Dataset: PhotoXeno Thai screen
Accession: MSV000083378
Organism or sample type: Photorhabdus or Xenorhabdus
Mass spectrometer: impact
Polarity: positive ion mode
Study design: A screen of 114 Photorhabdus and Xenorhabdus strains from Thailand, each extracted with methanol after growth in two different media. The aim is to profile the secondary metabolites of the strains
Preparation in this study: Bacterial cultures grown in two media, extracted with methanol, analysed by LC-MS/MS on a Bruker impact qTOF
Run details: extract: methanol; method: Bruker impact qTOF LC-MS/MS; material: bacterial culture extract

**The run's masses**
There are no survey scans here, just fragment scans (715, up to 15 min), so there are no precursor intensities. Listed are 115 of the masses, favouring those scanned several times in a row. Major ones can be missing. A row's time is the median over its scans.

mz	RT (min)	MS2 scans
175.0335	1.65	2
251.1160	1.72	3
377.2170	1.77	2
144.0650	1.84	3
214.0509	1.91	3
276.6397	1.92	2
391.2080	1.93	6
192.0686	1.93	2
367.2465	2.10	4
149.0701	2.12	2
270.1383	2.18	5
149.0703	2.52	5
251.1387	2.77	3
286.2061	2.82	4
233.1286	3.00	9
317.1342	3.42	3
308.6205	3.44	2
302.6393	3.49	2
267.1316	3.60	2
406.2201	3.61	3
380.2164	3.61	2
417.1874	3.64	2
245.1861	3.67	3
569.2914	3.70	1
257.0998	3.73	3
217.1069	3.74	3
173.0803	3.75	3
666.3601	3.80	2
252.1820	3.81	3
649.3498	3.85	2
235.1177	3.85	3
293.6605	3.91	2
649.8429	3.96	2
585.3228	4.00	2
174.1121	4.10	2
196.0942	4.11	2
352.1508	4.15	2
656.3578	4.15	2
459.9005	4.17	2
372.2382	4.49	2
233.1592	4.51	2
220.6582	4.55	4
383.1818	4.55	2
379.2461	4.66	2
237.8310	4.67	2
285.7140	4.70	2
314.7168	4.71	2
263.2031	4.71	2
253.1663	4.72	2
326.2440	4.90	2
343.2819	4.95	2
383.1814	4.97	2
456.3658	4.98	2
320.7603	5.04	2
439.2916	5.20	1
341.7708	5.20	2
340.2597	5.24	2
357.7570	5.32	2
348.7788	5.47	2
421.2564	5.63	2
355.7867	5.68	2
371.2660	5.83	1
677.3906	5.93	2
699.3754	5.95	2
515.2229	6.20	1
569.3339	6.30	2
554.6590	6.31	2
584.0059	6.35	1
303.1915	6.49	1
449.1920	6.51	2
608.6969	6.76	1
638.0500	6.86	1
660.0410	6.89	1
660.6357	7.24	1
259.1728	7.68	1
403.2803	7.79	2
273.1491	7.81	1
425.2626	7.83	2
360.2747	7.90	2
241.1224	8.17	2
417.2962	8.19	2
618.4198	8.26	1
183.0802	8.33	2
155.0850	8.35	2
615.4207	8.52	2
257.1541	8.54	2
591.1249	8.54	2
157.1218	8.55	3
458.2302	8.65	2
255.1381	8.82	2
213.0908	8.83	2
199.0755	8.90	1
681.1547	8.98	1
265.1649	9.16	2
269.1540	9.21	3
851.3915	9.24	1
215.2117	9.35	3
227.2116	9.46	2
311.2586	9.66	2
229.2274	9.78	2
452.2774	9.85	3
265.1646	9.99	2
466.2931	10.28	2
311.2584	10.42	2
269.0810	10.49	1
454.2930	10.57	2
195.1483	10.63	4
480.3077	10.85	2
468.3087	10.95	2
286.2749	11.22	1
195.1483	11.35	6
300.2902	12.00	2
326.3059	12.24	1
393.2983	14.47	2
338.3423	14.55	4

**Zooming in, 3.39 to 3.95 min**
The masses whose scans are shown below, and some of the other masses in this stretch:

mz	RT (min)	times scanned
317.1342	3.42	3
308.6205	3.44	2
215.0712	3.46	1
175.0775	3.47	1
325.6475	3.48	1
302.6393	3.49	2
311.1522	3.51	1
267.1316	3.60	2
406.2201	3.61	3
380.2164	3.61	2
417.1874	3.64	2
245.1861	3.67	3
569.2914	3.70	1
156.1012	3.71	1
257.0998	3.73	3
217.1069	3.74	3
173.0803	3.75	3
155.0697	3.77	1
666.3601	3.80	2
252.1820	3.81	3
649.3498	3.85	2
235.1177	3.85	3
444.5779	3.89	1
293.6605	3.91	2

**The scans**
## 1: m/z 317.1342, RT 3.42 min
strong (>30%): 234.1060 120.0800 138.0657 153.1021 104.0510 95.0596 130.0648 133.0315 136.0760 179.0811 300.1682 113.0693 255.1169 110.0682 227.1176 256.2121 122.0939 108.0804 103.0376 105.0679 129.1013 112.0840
By mass alone: 103.0376 C4H7O3+. Formula: undetermined. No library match.

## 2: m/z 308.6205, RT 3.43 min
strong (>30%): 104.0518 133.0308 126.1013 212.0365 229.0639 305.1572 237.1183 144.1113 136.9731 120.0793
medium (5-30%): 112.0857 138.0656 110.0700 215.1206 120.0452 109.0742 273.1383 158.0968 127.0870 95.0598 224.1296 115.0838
Formula: undetermined. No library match.

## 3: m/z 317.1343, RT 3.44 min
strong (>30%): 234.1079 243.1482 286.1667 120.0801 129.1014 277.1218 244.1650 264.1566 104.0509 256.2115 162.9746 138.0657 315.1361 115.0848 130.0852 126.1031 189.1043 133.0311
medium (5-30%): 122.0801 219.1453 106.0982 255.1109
By mass alone: 122.0801 C4H12NO3+, 115.0848 C5H11N2O+, 106.0982 C3H12N3O+. Formula: undetermined. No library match.

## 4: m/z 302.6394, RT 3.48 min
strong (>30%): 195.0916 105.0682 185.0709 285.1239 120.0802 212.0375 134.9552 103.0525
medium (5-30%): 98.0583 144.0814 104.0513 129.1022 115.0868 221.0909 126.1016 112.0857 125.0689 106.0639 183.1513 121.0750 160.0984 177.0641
Formula: undetermined. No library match.

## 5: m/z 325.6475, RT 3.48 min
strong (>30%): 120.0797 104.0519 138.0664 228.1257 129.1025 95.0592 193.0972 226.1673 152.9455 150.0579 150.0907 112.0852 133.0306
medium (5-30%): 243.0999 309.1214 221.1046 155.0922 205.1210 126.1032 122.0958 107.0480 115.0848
By mass alone: 115.0848 C5H11N2O+. Formula: undetermined. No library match.

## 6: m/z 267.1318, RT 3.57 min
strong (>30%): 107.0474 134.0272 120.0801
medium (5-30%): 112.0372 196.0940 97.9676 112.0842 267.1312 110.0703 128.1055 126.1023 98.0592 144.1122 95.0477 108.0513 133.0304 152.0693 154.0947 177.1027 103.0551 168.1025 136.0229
Formula: undetermined. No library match.

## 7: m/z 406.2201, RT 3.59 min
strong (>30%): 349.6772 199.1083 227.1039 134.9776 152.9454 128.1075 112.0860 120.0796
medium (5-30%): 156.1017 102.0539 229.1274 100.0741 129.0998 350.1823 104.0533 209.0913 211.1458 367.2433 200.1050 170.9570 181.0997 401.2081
By mass alone: 102.0539 C4H8NO2+. Formula: undetermined. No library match.

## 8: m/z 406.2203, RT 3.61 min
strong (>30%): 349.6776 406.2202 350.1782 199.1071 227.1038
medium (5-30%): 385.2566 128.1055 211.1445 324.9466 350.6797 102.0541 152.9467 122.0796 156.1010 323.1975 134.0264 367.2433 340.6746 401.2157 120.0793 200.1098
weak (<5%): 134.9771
By mass alone: 122.0796 C4H12NO3+, 102.0541 C4H8NO2+. Formula: undetermined. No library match.

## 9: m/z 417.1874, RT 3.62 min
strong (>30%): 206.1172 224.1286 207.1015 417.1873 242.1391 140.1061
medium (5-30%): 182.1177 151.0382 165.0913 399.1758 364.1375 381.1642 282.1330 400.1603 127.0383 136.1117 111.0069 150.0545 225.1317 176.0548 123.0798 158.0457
Best ion formula, uncertain: C18H29N2O9+.
Peak assignments: 417.1873 precursor; 400.1603 C18H26NO9+ (NH3 lost); 399.1758 C18H27N2O8+ (H2O lost); 381.1642 C18H25N2O7+ (2 H2O lost); 364.1375 C18H22NO7+ (2 H2O + NH3 lost); 282.1330 C14H20NO5+ (C4H9NO4 lost); 242.1391 C12H20NO4+ (C6H9NO5 lost); 224.1286 C12H18NO3+ (C6H11NO6 lost); 207.1015 C12H15O3+; 206.1172 C12H16NO2+; 182.1177 C10H16NO2+; 176.0548 C6H10NO5+; 165.0913 C10H13O2+; 151.0382 C8H7O3+; 150.0545 C8H8NO2+; 140.1061 C8H14NO+; 136.1117 C9H14N+; 127.0383 C6H7O3+; 123.0798 C8H11O+; 111.0069 C5H3O3+

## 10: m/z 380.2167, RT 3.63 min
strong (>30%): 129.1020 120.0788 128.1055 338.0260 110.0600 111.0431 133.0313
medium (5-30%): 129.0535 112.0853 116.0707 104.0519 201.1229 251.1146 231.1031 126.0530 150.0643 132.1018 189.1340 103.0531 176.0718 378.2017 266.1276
By mass alone: 116.0707 C5H10NO2+. Formula: undetermined. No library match.

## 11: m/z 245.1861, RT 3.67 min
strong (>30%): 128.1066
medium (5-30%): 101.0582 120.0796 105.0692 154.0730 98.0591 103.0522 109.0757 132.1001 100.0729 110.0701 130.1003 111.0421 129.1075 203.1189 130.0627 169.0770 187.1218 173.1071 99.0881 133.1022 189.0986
Ranked ion formulas (unconfirmed): C12H25N2O3+, score 0.09. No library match.

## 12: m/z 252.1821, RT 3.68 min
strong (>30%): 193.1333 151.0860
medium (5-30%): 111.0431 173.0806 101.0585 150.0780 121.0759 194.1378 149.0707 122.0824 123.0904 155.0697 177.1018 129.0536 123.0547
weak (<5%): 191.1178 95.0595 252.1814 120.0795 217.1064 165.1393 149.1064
Formula: undetermined. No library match.

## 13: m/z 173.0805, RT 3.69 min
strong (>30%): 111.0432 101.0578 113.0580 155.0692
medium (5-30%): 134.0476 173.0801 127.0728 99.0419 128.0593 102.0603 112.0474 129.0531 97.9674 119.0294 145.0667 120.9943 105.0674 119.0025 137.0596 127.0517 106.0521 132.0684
The ion is C8H13O4+.
Peak assignments: 173.0801 precursor; 155.0692 C8H11O3+ (H2O lost); 137.0596 C8H9O2+ (2 H2O lost); 129.0531 C6H9O3+ (C2H4O lost); 127.0728 C7H11O2+ (CH2O2 lost); 113.0580 C6H9O2+ (C2H4O2 lost); 111.0432 C6H7O2+ (C2H6O2 lost); 101.0578 C5H9O2+ (C3H4O2 lost); 99.0419 C5H7O2+ (C3H6O2 lost)

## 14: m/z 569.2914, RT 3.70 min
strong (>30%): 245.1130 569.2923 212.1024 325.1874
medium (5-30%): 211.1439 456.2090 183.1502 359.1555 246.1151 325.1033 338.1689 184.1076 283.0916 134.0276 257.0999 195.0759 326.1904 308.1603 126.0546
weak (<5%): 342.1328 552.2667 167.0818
Ion C25H41N6O9+, likely [M+H]+ of C25H40N6O9; structure open.
Peak assignments: 569.2923 precursor; 552.2667 C25H38N5O9+ (NH3 lost); 325.1033 C14H17N2O7+; 212.1024 C9H14N3O3+; 211.1439 C11H19N2O2+; 195.0759 C9H11N2O3+; 184.1076 C8H14N3O2+; 183.1502 C10H19N2O+; 167.0818 C8H11N2O2+; 126.0546 C6H8NO2+

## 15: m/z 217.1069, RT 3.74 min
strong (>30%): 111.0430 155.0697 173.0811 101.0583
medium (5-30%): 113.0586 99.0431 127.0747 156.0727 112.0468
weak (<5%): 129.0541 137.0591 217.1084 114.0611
Best ion formula, uncertain: C9H14N4NaO+. This scan alone may not settle the call.

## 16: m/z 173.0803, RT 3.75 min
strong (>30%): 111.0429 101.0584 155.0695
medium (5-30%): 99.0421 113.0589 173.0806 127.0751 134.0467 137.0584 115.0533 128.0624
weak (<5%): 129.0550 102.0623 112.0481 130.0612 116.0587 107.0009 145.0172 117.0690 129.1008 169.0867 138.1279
The ion is C8H13O4+.
Peak assignments: 173.0806 precursor; 155.0695 C8H11O3+ (H2O lost); 137.0584 C8H9O2+ (2 H2O lost); 129.0550 C6H9O3+ (C2H4O lost); 127.0751 C7H11O2+ (CH2O2 lost); 113.0589 C6H9O2+ (C2H4O2 lost); 111.0429 C6H7O2+ (C2H6O2 lost); 101.0584 C5H9O2+ (C3H4O2 lost); 99.0421 C5H7O2+ (C3H6O2 lost)

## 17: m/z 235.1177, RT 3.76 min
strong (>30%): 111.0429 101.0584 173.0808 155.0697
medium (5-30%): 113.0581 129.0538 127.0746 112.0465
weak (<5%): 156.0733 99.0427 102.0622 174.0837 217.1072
Best ion formula, uncertain: C10H19O6+. This scan alone may not settle the call.
Candidates for C10H18O6 [M+H]+, with the chance of each: 6-[2-(2-hydroxyethoxy)ethoxy]-6-oxohexanoic acid, O=C(O)CCCCC(=O)OCCOCCO 28%; bis(2-hydroxyethyl) hexanedioate, O=C(CCCCC(=O)OCCO)OCCO 10%; something else 62%
Peak assignments: 173.0808 C8H13O4+ (C2H6O2 lost); 155.0697 C8H11O3+; 129.0538 C6H9O3+ (C4H10O3 lost); 127.0746 C7H11O2+ (C3H8O4 lost); 113.0581 C6H9O2+ (C4H10O4 lost); 111.0429 C6H7O2+; 101.0584 C5H9O2+ (C5H10O4 lost); 99.0427 C5H7O2+ (C5H12O4 lost)

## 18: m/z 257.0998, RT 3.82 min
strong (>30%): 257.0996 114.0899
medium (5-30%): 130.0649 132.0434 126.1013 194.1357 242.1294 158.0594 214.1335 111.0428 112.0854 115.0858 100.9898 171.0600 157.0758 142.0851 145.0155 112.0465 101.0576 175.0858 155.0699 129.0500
Mass differences fit C6H10O4 to 111.0428. By mass alone: 115.0858 C5H11N2O+. Formula: undetermined. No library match.

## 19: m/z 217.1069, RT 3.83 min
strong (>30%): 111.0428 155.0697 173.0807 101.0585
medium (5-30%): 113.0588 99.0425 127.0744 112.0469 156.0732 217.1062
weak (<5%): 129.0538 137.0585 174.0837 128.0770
Precursor ion composition C9H14N4NaO+; no structure assigned.

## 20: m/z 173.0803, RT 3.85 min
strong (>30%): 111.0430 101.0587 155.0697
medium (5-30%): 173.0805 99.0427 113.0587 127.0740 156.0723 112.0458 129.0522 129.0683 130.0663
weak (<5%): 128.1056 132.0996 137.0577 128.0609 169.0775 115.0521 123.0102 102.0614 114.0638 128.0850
The ion is C8H13O4+.
Peak assignments: 173.0805 precursor; 155.0697 C8H11O3+ (H2O lost); 137.0577 C8H9O2+ (2 H2O lost); 129.0522 C6H9O3+ (C2H4O lost); 127.0740 C7H11O2+ (CH2O2 lost); 113.0587 C6H9O2+ (C2H4O2 lost); 111.0430 C6H7O2+ (C2H6O2 lost); 101.0587 C5H9O2+ (C3H4O2 lost); 99.0427 C5H7O2+ (C3H6O2 lost)

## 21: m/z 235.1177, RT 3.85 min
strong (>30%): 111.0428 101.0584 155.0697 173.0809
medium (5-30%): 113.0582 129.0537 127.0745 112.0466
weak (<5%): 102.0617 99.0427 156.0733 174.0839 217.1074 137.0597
Ion C10H19O6+, likely [M+H]+ of C10H18O6; structure open. This scan alone may not settle the call.
Candidates for C10H18O6 [M+H]+, with the chance of each: 6-[2-(2-hydroxyethoxy)ethoxy]-6-oxohexanoic acid, O=C(O)CCCCC(=O)OCCOCCO 38%; bis(2-hydroxyethyl) hexanedioate, O=C(CCCCC(=O)OCCO)OCCO 13%; something else 49%
Peak assignments: 173.0809 C8H13O4+ (C2H6O2 lost); 155.0697 C8H11O3+; 129.0537 C6H9O3+ (C4H10O3 lost); 127.0745 C7H11O2+ (C3H8O4 lost); 113.0582 C6H9O2+ (C4H10O4 lost); 111.0428 C6H7O2+; 101.0584 C5H9O2+ (C5H10O4 lost); 99.0427 C5H7O2+ (C5H12O4 lost)

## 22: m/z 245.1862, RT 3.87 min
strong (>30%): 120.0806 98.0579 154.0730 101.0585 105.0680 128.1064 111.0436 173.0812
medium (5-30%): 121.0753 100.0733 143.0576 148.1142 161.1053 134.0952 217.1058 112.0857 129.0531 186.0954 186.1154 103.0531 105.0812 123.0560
Formula: undetermined. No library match.

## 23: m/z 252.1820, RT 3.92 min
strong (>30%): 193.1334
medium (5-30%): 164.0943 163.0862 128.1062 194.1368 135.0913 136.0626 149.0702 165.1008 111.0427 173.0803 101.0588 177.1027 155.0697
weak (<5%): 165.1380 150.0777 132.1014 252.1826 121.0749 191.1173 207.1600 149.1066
Ion C12H22N5O+, likely [M+H]+ of C12H21N5O; structure open. Likely class: Diazines. This scan alone may not settle the call.
Candidates for C12H21N5O [M+H]+, with the chance of each: CC(C)C1C(=O)C(CCCNC(=N)N)=NC=C1N 17%; CCC(C)c1ncc(CCCNC(=N)N)[nH]c1=O (in silico) 7%; Arglecin, CC(C)Cc1ncc(CCCNC(=N)N)[nH]c1=O 5%; something else 71%
Peak assignments: 252.1826 precursor; 193.1334 C11H17N2O+ (CH5N3 lost); 177.1027 C10H13N2O+ (C2H9N3 lost); 165.1380 C10H17N2+ (C2H5N3O lost); 165.1008 C9H13N2O+ (C3H9N3 lost); 163.0862 C9H11N2O+ (C3H11N3 lost); 149.0702 C8H9N2O+ (C4H13N3 lost); 135.0913 C8H11N2+ (C4H11N3O lost); 128.1062 C7H14NO+ (C5H8N4 lost)

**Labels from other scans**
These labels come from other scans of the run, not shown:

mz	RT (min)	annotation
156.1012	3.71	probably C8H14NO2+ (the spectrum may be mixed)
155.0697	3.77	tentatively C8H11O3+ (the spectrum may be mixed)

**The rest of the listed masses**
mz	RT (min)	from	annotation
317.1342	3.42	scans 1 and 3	not assigned
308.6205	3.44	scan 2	not assigned
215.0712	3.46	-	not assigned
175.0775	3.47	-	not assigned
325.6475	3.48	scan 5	not assigned
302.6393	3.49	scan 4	not assigned
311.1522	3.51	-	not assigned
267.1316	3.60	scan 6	not assigned
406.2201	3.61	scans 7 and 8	not assigned
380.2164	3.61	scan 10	not assigned
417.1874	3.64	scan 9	tentatively C18H29N2O9+
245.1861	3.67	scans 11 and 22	not assigned
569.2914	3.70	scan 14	probably C25H40N6O9 [M+H]+
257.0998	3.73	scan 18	not assigned
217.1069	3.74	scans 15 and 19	tentatively C9H14N4NaO+
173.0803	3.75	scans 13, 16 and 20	C8H13O4+
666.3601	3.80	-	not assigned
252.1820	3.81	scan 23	probably C12H21N5O [M+H]+
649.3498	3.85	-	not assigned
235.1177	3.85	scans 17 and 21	probably C10H18O6 [M+H]+
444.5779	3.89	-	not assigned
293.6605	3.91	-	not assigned